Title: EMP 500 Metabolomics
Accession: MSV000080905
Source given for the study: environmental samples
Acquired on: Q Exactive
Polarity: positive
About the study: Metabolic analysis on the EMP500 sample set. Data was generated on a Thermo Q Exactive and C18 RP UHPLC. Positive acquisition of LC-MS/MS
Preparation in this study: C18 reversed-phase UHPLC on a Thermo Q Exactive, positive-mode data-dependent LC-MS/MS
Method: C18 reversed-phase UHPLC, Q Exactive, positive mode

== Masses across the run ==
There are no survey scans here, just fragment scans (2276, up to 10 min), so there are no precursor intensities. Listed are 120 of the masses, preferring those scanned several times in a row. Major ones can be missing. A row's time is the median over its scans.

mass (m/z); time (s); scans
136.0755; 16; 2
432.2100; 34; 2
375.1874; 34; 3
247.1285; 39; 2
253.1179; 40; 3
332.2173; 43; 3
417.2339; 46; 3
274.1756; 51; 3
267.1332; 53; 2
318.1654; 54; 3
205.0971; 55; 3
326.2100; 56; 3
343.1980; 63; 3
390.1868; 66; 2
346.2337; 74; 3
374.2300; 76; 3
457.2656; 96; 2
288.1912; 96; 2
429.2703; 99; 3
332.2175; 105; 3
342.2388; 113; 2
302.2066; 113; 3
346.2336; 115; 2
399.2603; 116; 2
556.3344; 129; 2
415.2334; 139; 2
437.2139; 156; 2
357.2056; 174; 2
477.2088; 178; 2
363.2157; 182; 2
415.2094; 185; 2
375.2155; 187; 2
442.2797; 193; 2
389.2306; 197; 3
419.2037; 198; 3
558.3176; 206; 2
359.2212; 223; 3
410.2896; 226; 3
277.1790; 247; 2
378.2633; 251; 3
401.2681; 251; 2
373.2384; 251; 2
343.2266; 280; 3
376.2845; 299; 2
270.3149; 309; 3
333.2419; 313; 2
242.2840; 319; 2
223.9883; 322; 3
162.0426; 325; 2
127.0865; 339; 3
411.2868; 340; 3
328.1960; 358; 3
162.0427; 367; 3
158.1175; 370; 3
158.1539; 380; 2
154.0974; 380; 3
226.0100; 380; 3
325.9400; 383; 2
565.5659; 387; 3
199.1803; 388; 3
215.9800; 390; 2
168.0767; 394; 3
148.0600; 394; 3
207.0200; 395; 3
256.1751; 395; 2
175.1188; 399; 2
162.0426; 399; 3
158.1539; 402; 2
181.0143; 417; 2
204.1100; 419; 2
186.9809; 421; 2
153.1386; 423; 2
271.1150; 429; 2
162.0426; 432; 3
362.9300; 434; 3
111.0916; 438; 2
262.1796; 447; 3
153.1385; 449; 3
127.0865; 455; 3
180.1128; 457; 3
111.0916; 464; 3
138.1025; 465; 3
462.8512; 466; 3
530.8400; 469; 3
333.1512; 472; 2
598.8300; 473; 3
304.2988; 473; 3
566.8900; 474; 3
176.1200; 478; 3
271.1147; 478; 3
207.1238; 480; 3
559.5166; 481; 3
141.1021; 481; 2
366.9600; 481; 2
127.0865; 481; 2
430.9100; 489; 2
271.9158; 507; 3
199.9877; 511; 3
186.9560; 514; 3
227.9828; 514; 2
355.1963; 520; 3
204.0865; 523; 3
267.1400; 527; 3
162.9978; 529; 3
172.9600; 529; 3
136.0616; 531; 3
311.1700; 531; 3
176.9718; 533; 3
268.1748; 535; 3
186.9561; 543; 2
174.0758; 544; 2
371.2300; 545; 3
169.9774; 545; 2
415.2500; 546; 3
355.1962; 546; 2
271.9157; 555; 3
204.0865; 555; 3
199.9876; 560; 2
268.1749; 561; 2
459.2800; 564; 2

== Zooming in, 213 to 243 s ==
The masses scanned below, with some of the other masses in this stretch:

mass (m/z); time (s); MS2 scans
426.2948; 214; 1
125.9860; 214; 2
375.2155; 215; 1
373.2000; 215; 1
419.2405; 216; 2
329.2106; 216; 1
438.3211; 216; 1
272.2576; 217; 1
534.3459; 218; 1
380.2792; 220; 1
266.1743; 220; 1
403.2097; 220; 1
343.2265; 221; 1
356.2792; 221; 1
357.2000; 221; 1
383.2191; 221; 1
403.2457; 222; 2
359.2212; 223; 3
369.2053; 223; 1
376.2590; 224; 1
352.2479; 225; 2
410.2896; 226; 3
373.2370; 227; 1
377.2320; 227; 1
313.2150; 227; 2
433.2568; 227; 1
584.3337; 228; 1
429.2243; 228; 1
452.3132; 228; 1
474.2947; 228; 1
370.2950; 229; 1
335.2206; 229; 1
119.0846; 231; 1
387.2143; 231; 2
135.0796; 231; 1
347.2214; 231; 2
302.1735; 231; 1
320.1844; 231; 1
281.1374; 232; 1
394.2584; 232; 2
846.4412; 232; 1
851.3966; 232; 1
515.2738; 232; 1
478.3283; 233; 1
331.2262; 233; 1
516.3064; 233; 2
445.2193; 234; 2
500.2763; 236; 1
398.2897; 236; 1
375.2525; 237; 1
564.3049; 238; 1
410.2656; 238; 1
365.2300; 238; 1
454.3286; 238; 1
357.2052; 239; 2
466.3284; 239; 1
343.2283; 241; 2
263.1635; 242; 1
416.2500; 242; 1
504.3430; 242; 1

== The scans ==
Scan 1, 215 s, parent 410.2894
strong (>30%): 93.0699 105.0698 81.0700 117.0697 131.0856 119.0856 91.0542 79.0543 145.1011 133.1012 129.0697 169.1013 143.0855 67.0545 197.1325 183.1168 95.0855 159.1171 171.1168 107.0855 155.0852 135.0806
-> Composition C23H40NO5+; not identified further.
Annotated peaks:
- 67.0545 C5H7+
- 79.0543 C6H7+
- 81.0700 C6H9+
- 91.0542 C7H7+
- 93.0699 C7H9+
- 95.0855 C7H11+
- 105.0698 C8H9+
- 107.0855 C8H11+
- 117.0697 C9H9+
- 119.0856 C9H11+
- 129.0697 C10H9+
- 131.0856 C10H11+
- 133.1012 C10H13+
- 135.0806 C9H11O+
- 143.0855 C11H11+
- 145.1011 C11H13+
- 155.0852 C12H11+
- 159.1171 C12H15+
- 169.1013 C13H13+
- 171.1168 C13H15+
- 183.1168 C14H15+
- 197.1325 C15H17+

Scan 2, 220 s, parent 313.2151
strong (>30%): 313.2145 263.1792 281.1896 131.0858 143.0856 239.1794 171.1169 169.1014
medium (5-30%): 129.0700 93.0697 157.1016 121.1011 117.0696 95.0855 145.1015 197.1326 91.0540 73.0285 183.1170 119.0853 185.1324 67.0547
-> Composition C21H29O2+; not identified further.
Annotated peaks:
- 67.0547 C5H7+
- 73.0285 C3H5O2+
- 91.0540 C7H7+
- 93.0697 C7H9+
- 95.0855 C7H11+
- 117.0696 C9H9+ (C12H20O2 lost)
- 119.0853 C9H11+ (C12H18O2 lost)
- 121.1011 C9H13+ (C12H16O2 lost)
- 129.0700 C10H9+ (C11H20O2 lost)
- 131.0858 C10H11+ (C11H18O2 lost)
- 143.0856 C11H11+ (C10H18O2 lost)
- 145.1015 C11H13+ (C10H16O2 lost)
- 157.1016 C12H13+ (C9H16O2 lost)
- 169.1014 C13H13+ (C8H16O2 lost)
- 171.1169 C13H15+ (C8H14O2 lost)
- 183.1170 C14H15+ (C7H14O2 lost)
- 185.1324 C14H17+ (C7H12O2 lost)
- 197.1326 C15H17+ (C6H12O2 lost)
- 239.1794 C18H23+ (C3H6O2 lost)
- 263.1792 C20H23+
- 281.1896 C20H25O+ (CH4O lost)
- 313.2145 C21H29O2+ (precursor)

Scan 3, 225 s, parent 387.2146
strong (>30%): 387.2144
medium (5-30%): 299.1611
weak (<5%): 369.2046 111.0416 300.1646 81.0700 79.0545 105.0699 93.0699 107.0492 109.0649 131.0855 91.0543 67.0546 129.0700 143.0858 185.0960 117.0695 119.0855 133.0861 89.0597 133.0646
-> Tentative composition C21H32NaO5+.
Annotated peaks:
- 67.0546 C5H7+
- 79.0545 C6H7+
- 81.0700 C6H9+
- 91.0543 C7H7+
- 93.0699 C7H9+
- 105.0699 C8H9+
- 107.0492 C7H7O+
- 109.0649 C7H9O+
- 111.0416 C4H8NaO2+
- 117.0695 C9H9+
- 119.0855 C9H11+
- 129.0700 C10H9+
- 131.0855 C10H11+
- 133.0646 C9H9O+
- 143.0858 C11H11+
- 185.0960 C13H13O+
- 299.1611 C17H24NaO3+ (C4H8O2 lost)
- 369.2046 C21H30NaO4+ (H2O lost)
- 387.2144 C21H32NaO5+ (precursor)

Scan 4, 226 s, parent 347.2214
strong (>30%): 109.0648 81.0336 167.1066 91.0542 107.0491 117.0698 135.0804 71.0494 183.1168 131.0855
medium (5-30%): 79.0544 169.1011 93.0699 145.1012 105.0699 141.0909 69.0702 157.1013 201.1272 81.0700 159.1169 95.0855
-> Level 3: related to the [M+H]+ ion of dydrogesterone, CC(=O)C1CCC2C3C=CC4=CC(=O)CCC4(C)C3CCC12C, with +H2O2 (+34.0055 Da). 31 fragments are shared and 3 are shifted. Likely C21H30O4, observed as [M+H]+. The scaffold is a hypothesis.
Annotated peaks:
- 71.0494 C4H7O+
- 79.0544 C6H7+
- 81.0700 C6H9+
- 91.0542 C7H7+
- 93.0699 C7H9+
- 95.0855 C7H11+
- 105.0699 C8H9+
- 107.0491 C7H7O+
- 109.0648 C7H9O+
- 117.0698 C9H9+
- 131.0855 C10H11+
- 141.0909 C8H13O2+
- 145.1012 C11H13+
- 157.1013 C12H13+ (C9H18O4 lost)
- 159.1169 C12H15+ (C9H16O4 lost)
- 167.1066 C10H15O2+ (C11H16O2 lost)
- 169.1011 C13H13+ (C8H18O4 lost)
- 183.1168 C14H15+ (C7H16O4 lost)

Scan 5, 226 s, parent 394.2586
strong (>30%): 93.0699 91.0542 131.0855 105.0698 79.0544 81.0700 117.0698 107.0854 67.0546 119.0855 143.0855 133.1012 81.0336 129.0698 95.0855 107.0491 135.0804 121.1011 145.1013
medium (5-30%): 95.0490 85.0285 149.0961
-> Likely formula C22H32O5 ([M+NH4]+, ion C22H36NO5+).
Annotated peaks:
- 67.0546 C5H7+
- 79.0544 C6H7+
- 81.0336 C5H5O+
- 81.0700 C6H9+
- 85.0285 C4H5O2+
- 91.0542 C7H7+
- 93.0699 C7H9+
- 95.0490 C6H7O+
- 95.0855 C7H11+
- 105.0698 C8H9+
- 107.0491 C7H7O+
- 107.0854 C8H11+
- 117.0698 C9H9+
- 119.0855 C9H11+
- 121.1011 C9H13+
- 129.0698 C10H9+
- 131.0855 C10H11+
- 133.1012 C10H13+
- 135.0804 C9H11O+
- 143.0855 C11H11+
- 145.1013 C11H13+
- 149.0961 C10H13O+

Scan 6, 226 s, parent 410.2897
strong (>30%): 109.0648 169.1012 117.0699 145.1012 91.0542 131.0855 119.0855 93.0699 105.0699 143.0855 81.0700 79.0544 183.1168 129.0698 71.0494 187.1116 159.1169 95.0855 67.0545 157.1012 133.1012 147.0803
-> Composition C23H40NO5+; not identified further.
Annotated peaks:
- 67.0545 C5H7+
- 71.0494 C4H7O+
- 79.0544 C6H7+
- 81.0700 C6H9+
- 91.0542 C7H7+
- 93.0699 C7H9+
- 95.0855 C7H11+
- 105.0699 C8H9+
- 109.0648 C7H9O+
- 117.0699 C9H9+
- 119.0855 C9H11+
- 129.0698 C10H9+
- 131.0855 C10H11+
- 133.1012 C10H13+
- 143.0855 C11H11+
- 145.1012 C11H13+
- 147.0803 C10H11O+
- 157.1012 C12H13+
- 159.1169 C12H15+
- 169.1012 C13H13+
- 183.1168 C14H15+
- 187.1116 C13H15O+

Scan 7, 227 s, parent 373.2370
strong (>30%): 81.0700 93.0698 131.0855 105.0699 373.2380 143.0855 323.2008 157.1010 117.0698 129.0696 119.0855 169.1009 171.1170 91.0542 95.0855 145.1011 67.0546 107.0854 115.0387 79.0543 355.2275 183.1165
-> Composition C23H33O4+; not identified further.
Annotated peaks:
- 67.0546 C5H7+
- 79.0543 C6H7+
- 81.0700 C6H9+
- 91.0542 C7H7+
- 93.0698 C7H9+
- 95.0855 C7H11+
- 105.0699 C8H9+
- 107.0854 C8H11+
- 115.0387 C5H7O3+
- 117.0698 C9H9+
- 119.0855 C9H11+
- 129.0696 C10H9+
- 131.0855 C10H11+
- 143.0855 C11H11+
- 145.1011 C11H13+
- 157.1010 C12H13+
- 169.1009 C13H13+
- 171.1170 C13H15+
- 183.1165 C14H15+ (C9H18O4 lost)
- 323.2008 C22H27O2+
- 355.2275 C23H31O3+ (H2O lost)
- 373.2380 C23H33O4+ (precursor)

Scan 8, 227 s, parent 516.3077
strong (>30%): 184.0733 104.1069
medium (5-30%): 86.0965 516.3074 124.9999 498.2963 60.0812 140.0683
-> Lipid: LPC 18:4 (C26H46NO7P, [M+H]+). The chain is known only by its carbons and double bonds.
Annotated peaks:
- 60.0812 C3H10N+
- 86.0965 C5H12N+
- 104.1069 C5H14NO+
- 124.9999 C2H6O4P+
- 184.0733 C5H15NO4P+
- 498.2963 C26H45NO6P+ (H2O lost)
- 516.3074 C26H47NO7P+ (precursor)

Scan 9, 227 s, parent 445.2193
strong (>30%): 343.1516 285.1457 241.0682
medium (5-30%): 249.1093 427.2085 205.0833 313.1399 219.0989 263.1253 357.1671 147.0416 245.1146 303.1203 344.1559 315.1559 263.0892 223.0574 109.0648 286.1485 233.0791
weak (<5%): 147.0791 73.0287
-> Tentative composition C23H34NaO7+.
Annotated peaks:
- 73.0287 C3H5O2+
- 109.0648 C7H9O+
- 147.0416 C7H8NaO2+
- 205.0833 C10H14NaO3+
- 219.0989 C11H16NaO3+
- 223.0574 C9H12NaO5+
- 233.0791 C11H14NaO4+
- 241.0682 C9H14NaO6+
- 245.1146 C13H18NaO3+
- 249.1093 C12H18NaO4+ (C11H16O3 lost)
- 263.0892 C12H16NaO5+ (C11H18O2 lost)
- 263.1253 C13H20NaO4+ (C10H14O3 lost)
- 285.1457 C16H22NaO3+ (C7H12O4 lost)
- 303.1203 C15H20NaO5+ (C8H14O2 lost)
- 313.1399 C17H22NaO4+ (C6H12O3 lost)
- 315.1559 C17H24NaO4+ (C6H10O3 lost)
- 343.1516 C18H24NaO5+ (C5H10O2 lost)
- 357.1671 C19H26NaO5+ (C4H8O2 lost)
- 427.2085 C23H32NaO6+ (H2O lost)

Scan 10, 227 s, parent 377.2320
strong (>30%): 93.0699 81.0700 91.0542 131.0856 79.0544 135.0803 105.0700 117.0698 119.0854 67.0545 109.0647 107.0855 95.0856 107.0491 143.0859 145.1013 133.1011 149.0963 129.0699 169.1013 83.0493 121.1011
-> Comes out with scan 5, and together they fit one molecule, C22H32O5, as [M+NH4]+ there and [M+H]+ here. So this ion is probably C22H33O5+.
Annotated peaks:
- 67.0545 C5H7+
- 79.0544 C6H7+
- 81.0700 C6H9+
- 83.0493 C5H7O+
- 91.0542 C7H7+
- 93.0699 C7H9+
- 95.0856 C7H11+
- 105.0700 C8H9+
- 107.0491 C7H7O+
- 107.0855 C8H11+
- 109.0647 C7H9O+
- 117.0698 C9H9+
- 119.0854 C9H11+
- 121.1011 C9H13+
- 129.0699 C10H9+
- 131.0856 C10H11+
- 133.1011 C10H13+
- 135.0803 C9H11O+
- 143.0859 C11H11+
- 145.1013 C11H13+
- 149.0963 C10H13O+
- 169.1013 C13H13+

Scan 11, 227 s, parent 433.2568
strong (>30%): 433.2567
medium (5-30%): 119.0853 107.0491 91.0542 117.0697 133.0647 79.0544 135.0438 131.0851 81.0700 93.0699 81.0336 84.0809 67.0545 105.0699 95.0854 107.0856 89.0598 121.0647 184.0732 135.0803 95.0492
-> Small ions: 135.0803 C9H11O+, 131.0851 C10H11+, 121.0647 C8H9O+, 119.0853 C9H11+, 117.0697 C9H9+, 107.0856 C8H11+, 107.0491 C7H7O+, 105.0699 C8H9+, 95.0854 C7H11+, 95.0492 C6H7O+, 93.0699 C7H9+, 91.0542 C7H7+, 89.0598 C4H9O2+, 84.0809 C5H10N+, 81.0700 C6H9+, 81.0336 C5H5O+, 79.0544 C6H7+, 67.0545 C5H7+. Possible markers: 91.0542 (benzyl or tropylium), 89.0598 (polyethylene glycol unit), 84.0809 (lysine or pipecolate immonium). Formula: undetermined. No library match.

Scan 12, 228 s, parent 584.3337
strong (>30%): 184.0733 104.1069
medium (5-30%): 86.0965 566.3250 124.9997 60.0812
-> Tentatively the lipid LPC 22:6;O (C30H50NO8P, [M+H]+).
Annotated peaks:
- 60.0812 C3H10N+
- 86.0965 C5H12N+
- 104.1069 C5H14NO+
- 124.9997 C2H6O4P+
- 184.0733 C5H15NO4P+
- 566.3250 C30H49NO7P+ (H2O lost)

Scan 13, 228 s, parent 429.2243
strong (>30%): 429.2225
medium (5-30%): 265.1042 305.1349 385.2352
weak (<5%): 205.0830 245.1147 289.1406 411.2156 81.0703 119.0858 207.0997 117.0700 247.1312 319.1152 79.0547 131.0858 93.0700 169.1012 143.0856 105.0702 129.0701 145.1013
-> Tentative composition C23H34NaO6+.
Annotated peaks:
- 79.0547 C6H7+
- 81.0703 C6H9+
- 93.0700 C7H9+
- 105.0702 C8H9+
- 117.0700 C9H9+
- 119.0858 C9H11+
- 129.0701 C10H9+
- 131.0858 C10H11+
- 143.0856 C11H11+
- 145.1013 C11H13+
- 169.1012 C13H13+
- 205.0830 C10H14NaO3+
- 207.0997 C10H16NaO3+
- 245.1147 C13H18NaO3+ (C10H16O3 lost)
- 247.1312 C13H20NaO3+ (C10H14O3 lost)
- 265.1042 C12H18NaO5+ (C11H16O lost)
- 289.1406 C15H22NaO4+ (C8H12O2 lost)
- 305.1349 C15H22NaO5+ (C8H12O lost)
- 319.1152 C15H20NaO6+ (C8H14 lost)
- 385.2352 C22H34NaO4+ (CO2 lost)
- 411.2156 C23H32NaO5+ (H2O lost)
- 429.2225 C23H34NaO6+ (precursor)

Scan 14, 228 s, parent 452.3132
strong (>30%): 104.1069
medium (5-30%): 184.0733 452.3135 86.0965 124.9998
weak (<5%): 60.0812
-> Likely formula C22H46NO6P ([M+H]+, ion C22H47NO6P+). Likely class: Glycerophospholipids.
Annotated peaks:
- 60.0812 C3H10N+
- 86.0965 C5H12N+
- 104.1069 C5H14NO+
- 124.9998 C2H6O4P+
- 184.0733 C5H15NO4P+
- 452.3135 C22H47NO6P+ (precursor)

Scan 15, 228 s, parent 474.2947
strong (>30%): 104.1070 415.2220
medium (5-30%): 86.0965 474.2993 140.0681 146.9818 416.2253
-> Elutes with scan 14, and the two masses fit one molecule, C22H46NO6P, as [M+H]+ there and [M+Na]+ here. Tentatively the lipid LPC O-14:1 (C22H46NO6P, [M+Na]+).
Annotated peaks:
- 86.0965 C5H12N+
- 104.1070 C5H14NO+
- 140.0681 C5H11NNaO2+
- 146.9818 C2H5NaO4P+
- 415.2220 C19H37NaO6P+ (C3H9N lost)
- 474.2993 C22H46NNaO6P+ (precursor)

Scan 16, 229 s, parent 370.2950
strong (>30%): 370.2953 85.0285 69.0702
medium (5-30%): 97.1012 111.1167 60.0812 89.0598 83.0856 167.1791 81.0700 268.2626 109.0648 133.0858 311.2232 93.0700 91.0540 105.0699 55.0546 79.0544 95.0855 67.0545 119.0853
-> CAR 14:1, C21H39NO4, [M+H]+; acylcarnitine by its class-specific fragments. The chain is known only by its carbons and double bonds.
Annotated peaks:
- 55.0546 C4H7+
- 60.0812 C3H10N+
- 67.0545 C5H7+
- 69.0702 C5H9+
- 79.0544 C6H7+
- 81.0700 C6H9+
- 83.0856 C6H11+
- 85.0285 C4H5O2+
- 91.0540 C7H7+
- 93.0700 C7H9+
- 95.0855 C7H11+
- 97.1012 C7H13+
- 105.0699 C8H9+
- 109.0648 C7H9O+
- 111.1167 C8H15+
- 119.0853 C9H11+
- 167.1791 C12H23+
- 268.2626 C17H34NO+ (C4H6O3 lost)
- 370.2953 C21H40NO4+ (precursor)

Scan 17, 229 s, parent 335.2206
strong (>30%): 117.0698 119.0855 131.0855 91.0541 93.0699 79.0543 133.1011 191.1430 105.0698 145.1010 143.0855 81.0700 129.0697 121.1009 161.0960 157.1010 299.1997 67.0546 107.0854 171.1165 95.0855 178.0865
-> Likely formula C20H30O4 ([M+H]+, ion C20H31O4+).
Annotated peaks:
- 67.0546 C5H7+
- 79.0543 C6H7+
- 81.0700 C6H9+
- 91.0541 C7H7+
- 93.0699 C7H9+
- 95.0855 C7H11+
- 105.0698 C8H9+
- 107.0854 C8H11+
- 117.0698 C9H9+
- 119.0855 C9H11+
- 121.1009 C9H13+
- 129.0697 C10H9+
- 131.0855 C10H11+
- 133.1011 C10H13+
- 143.0855 C11H11+ (C9H20O4 lost)
- 145.1010 C11H13+ (C9H18O4 lost)
- 157.1010 C12H13+ (C8H18O4 lost)
- 161.0960 C11H13O+ (C9H18O3 lost)
- 171.1165 C13H15+ (C7H16O4 lost)
- 191.1430 C13H19O+ (C7H12O3 lost)
- 299.1997 C20H27O2+ (2 H2O lost)

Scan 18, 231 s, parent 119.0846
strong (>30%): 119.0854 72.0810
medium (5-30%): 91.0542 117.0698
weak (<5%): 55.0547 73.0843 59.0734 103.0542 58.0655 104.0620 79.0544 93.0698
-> Precursor loses C2H4 to 91.0542. Small ions: 117.0698 C9H9+, 103.0542 C8H7+, 91.0542 C7H7+, 79.0544 C6H7+, 55.0547 C4H7+. Possible markers: 91.0542 (benzyl or tropylium). Formula: undetermined. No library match.

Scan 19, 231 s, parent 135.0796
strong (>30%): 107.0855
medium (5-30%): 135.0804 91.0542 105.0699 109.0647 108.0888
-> Likely formula C9H10O ([M+H]+, ion C9H11O+). Likely class: Benzene and substituted derivatives.
Annotated peaks:
- 91.0542 C7H7+ (C2H4O lost)
- 105.0699 C8H9+ (CH2O lost)
- 107.0855 C8H11+ (CO lost)
- 109.0647 C7H9O+ (C2H2 lost)
- 135.0804 C9H11O+ (precursor)
Structure candidates for C9H10O [M+H]+, most likely first:
- 15% 3,4-Dimethylbenzaldehyde, Cc1ccc(C=O)cc1C
- 7% 2,4-Dimethylbenzaldehyde, Cc1ccc(C=O)c(C)c1
- 4% 3,5-Dimethylbenzaldehyde, Cc1cc(C)cc(C=O)c1
- 74% none of these

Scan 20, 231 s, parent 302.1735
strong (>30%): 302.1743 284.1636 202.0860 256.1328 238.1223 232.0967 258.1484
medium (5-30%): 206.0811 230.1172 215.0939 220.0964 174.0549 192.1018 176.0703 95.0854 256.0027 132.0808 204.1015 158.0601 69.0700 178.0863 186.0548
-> Tentative composition C18H24NO3+. This ion alone may not settle the call.
Annotated peaks:
- 69.0700 C5H9+
- 95.0854 C7H11+
- 132.0808 C9H10N+ (C9H14O3 lost)
- 158.0601 C10H8NO+ (C8H16O2 lost)
- 174.0549 C10H8NO2+ (C8H16O lost)
- 176.0703 C10H10NO2+ (C8H14O lost)
- 178.0863 C10H12NO2+ (C8H12O lost)
- 186.0548 C11H8NO2+ (C7H16O lost)
- 192.1018 C11H14NO2+ (C7H10O lost)
- 202.0860 C12H12NO2+ (C6H12O lost)
- 204.1015 C12H14NO2+ (C6H10O lost)
- 206.0811 C11H12NO3+ (C7H12 lost)
- 215.0939 C13H13NO2+•
- 220.0964 C12H14NO3+ (C6H10 lost)
- 230.1172 C14H16NO2+ (C4H8O lost)
- 232.0967 C13H14NO3+ (C5H10 lost)
- 238.1223 C16H16NO+
- 256.1328 C16H18NO2+ (C2H6O lost)
- 258.1484 C16H20NO2+ (C2H4O lost)
- 284.1636 C18H22NO2+ (H2O lost)
- 302.1743 C18H24NO3+ (precursor)

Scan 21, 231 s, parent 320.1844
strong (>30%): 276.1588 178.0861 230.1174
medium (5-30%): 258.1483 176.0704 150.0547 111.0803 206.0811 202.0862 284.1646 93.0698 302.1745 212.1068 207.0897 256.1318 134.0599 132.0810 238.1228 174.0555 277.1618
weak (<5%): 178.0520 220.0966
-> Composition C18H26NO4+; not identified further.
Annotated peaks:
- 93.0698 C7H9+
- 111.0803 C7H11O+
- 132.0810 C9H10N+ (C9H16O4 lost)
- 134.0599 C8H8NO+ (C10H18O3 lost)
- 150.0547 C8H8NO2+ (C10H18O2 lost)
- 174.0555 C10H8NO2+ (C8H18O2 lost)
- 176.0704 C10H10NO2+ (C8H16O2 lost)
- 178.0861 C10H12NO2+ (C8H14O2 lost)
- 202.0862 C12H12NO2+ (C6H14O2 lost)
- 206.0811 C11H12NO3+ (C7H14O lost)
- 220.0966 C12H14NO3+ (C6H12O lost)
- 230.1174 C14H16NO2+ (C4H10O2 lost)
- 238.1228 C16H16NO+
- 258.1483 C16H20NO2+ (C2H6O2 lost)
- 276.1588 C16H22NO3+ (C2H4O lost)
- 284.1646 C18H22NO2+ (2 H2O lost)
- 302.1745 C18H24NO3+ (H2O lost)

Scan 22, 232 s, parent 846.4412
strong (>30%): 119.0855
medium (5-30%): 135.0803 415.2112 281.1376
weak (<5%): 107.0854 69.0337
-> Tentative composition C48H64NO12+. This ion alone may not settle the call.
Annotated peaks:
- 69.0337 C4H5O+
- 107.0854 C8H11+
- 119.0855 C9H11+
- 135.0803 C9H11O+
- 281.1376 C15H21O5+
- 415.2112 C24H31O6+

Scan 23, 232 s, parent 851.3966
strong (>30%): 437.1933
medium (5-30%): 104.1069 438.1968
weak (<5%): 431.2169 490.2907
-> Tentative composition C48H60NaO12+.
Annotated peaks:
- 437.1933 C24H30NaO6+

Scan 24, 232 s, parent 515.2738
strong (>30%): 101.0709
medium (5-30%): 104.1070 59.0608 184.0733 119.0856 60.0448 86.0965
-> Tentative formulas, best first: C28H39N2O7+, score 0.54. Under C28H39N2O7+: fragments: 119.0856 C9H11+, 104.1070 C5H14NO+, 101.0709 C4H9N2O+, 86.0965 C5H12N+, 60.0448 C2H6NO+, 59.0608 C2H7N2+. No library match.

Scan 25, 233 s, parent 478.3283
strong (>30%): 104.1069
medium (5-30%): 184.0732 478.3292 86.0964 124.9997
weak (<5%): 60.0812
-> Probably LPC O-16:2, C24H48NO6P, as [M+H]+.
Annotated peaks:
- 60.0812 C3H10N+
- 86.0964 C5H12N+
- 104.1069 C5H14NO+
- 124.9997 C2H6O4P+
- 184.0732 C5H15NO4P+
- 478.3292 C24H49NO6P+ (precursor)

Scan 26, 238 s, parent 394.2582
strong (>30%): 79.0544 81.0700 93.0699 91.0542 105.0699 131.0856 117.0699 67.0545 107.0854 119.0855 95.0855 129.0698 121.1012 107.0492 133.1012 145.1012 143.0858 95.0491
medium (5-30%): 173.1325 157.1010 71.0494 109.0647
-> Likely formula C22H32O5 ([M+NH4]+, ion C22H36NO5+).
Annotated peaks:
- 67.0545 C5H7+
- 71.0494 C4H7O+
- 79.0544 C6H7+
- 81.0700 C6H9+
- 91.0542 C7H7+
- 93.0699 C7H9+
- 95.0491 C6H7O+
- 95.0855 C7H11+
- 105.0699 C8H9+
- 107.0492 C7H7O+
- 107.0854 C8H11+
- 109.0647 C7H9O+
- 117.0699 C9H9+
- 119.0855 C9H11+
- 121.1012 C9H13+
- 129.0698 C10H9+
- 131.0856 C10H11+
- 133.1012 C10H13+
- 143.0858 C11H11+
- 145.1012 C11H13+
- 157.1010 C12H13+
- 173.1325 C13H17+

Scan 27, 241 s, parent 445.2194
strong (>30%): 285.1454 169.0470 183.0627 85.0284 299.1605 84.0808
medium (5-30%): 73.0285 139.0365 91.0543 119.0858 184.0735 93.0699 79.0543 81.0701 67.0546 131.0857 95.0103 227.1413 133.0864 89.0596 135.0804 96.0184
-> Small ions: 135.0804 C9H11O+, 133.0864 C6H13O3+, 131.0857 C10H11+, 119.0858 C9H11+, 93.0699 C7H9+, 91.0543 C7H7+, 89.0596 C4H9O2+, 85.0284 C4H5O2+, 84.0808 C5H10N+, 81.0701 C6H9+, 79.0543 C6H7+, 73.0285 C3H5O2+, 67.0546 C5H7+. Possible markers: 91.0543 (benzyl or tropylium), 84.0808 (lysine or pipecolate immonium). Formula: undetermined. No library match.

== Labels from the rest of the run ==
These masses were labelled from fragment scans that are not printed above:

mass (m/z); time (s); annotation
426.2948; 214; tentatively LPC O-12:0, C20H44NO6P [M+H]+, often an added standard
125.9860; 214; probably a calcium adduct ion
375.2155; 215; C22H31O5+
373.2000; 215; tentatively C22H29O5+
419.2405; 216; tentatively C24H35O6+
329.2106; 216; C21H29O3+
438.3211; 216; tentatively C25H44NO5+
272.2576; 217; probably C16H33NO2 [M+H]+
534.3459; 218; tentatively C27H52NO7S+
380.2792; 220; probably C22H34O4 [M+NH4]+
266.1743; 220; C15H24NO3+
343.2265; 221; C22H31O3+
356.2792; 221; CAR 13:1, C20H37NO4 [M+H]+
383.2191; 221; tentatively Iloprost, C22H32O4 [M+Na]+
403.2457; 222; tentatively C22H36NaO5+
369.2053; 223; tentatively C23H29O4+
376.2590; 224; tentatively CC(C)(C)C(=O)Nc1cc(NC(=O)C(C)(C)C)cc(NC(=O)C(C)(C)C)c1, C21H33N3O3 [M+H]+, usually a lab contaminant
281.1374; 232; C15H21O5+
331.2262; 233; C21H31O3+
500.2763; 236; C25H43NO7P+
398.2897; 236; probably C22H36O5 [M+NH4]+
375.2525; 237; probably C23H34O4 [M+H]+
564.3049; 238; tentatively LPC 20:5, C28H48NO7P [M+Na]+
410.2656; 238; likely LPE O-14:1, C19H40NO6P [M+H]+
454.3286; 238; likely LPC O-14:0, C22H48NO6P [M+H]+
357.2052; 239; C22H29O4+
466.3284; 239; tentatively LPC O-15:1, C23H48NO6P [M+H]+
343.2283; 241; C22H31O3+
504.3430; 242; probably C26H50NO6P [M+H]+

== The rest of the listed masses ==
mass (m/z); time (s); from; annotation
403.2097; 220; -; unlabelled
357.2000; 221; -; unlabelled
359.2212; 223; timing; probably [M+H-H2O]+ of the molecule that gives 377.2320 (C22H32O5)
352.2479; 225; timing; probably [M+NH4]+ of the molecule that gives 335.2206 (C20H30O4)
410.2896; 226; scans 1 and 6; C23H40NO5+
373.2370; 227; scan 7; C23H33O4+
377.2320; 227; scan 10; probably C22H32O5 [M+H]+
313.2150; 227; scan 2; C21H29O2+
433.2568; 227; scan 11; unlabelled
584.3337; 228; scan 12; tentatively LPC 22:6;O, C30H50NO8P [M+H]+
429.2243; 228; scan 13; tentatively C23H34NaO6+
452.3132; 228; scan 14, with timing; probably [M+H]+ of the molecule that gives 474.2947 (tentatively LPC O-14:1)
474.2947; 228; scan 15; tentatively LPC O-14:1, C22H46NO6P [M+Na]+
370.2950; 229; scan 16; CAR 14:1, C21H39NO4 [M+H]+
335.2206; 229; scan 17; probably C20H30O4 [M+H]+
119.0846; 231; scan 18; unlabelled
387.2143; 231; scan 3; tentatively C21H32NaO5+
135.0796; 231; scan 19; probably C9H10O [M+H]+
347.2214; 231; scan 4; probably C21H30O4 [M+H]+
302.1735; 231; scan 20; tentatively C18H24NO3+
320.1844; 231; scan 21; C18H26NO4+
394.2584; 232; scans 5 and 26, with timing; probably [M+NH4]+ of the molecule that gives 377.2320 (C22H32O5)
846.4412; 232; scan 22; tentatively C48H64NO12+
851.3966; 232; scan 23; tentatively C48H60NaO12+
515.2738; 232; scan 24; unlabelled
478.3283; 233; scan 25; likely LPC O-16:2, C24H48NO6P [M+H]+
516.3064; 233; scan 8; LPC 18:4, C26H46NO7P [M+H]+
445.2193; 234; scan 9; tentatively C23H34NaO7+
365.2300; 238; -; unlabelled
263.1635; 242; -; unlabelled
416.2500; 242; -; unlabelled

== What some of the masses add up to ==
- At 227 s, 3 masses probably come from one molecule, C22H32O5: 377.2320 [M+H]+, 394.2584 [M+NH4]+ and 359.2212 [M+H-H2O]+.
- At 228 s, 2 masses probably come from one molecule, tentatively LPC O-14:1 (C22H46NO6P): 474.2947 [M+Na]+ and 452.3132 [M+H]+.
- At 229 s, 2 masses probably come from one molecule, C20H30O4: 335.2206 [M+H]+ and 352.2479 [M+NH4]+.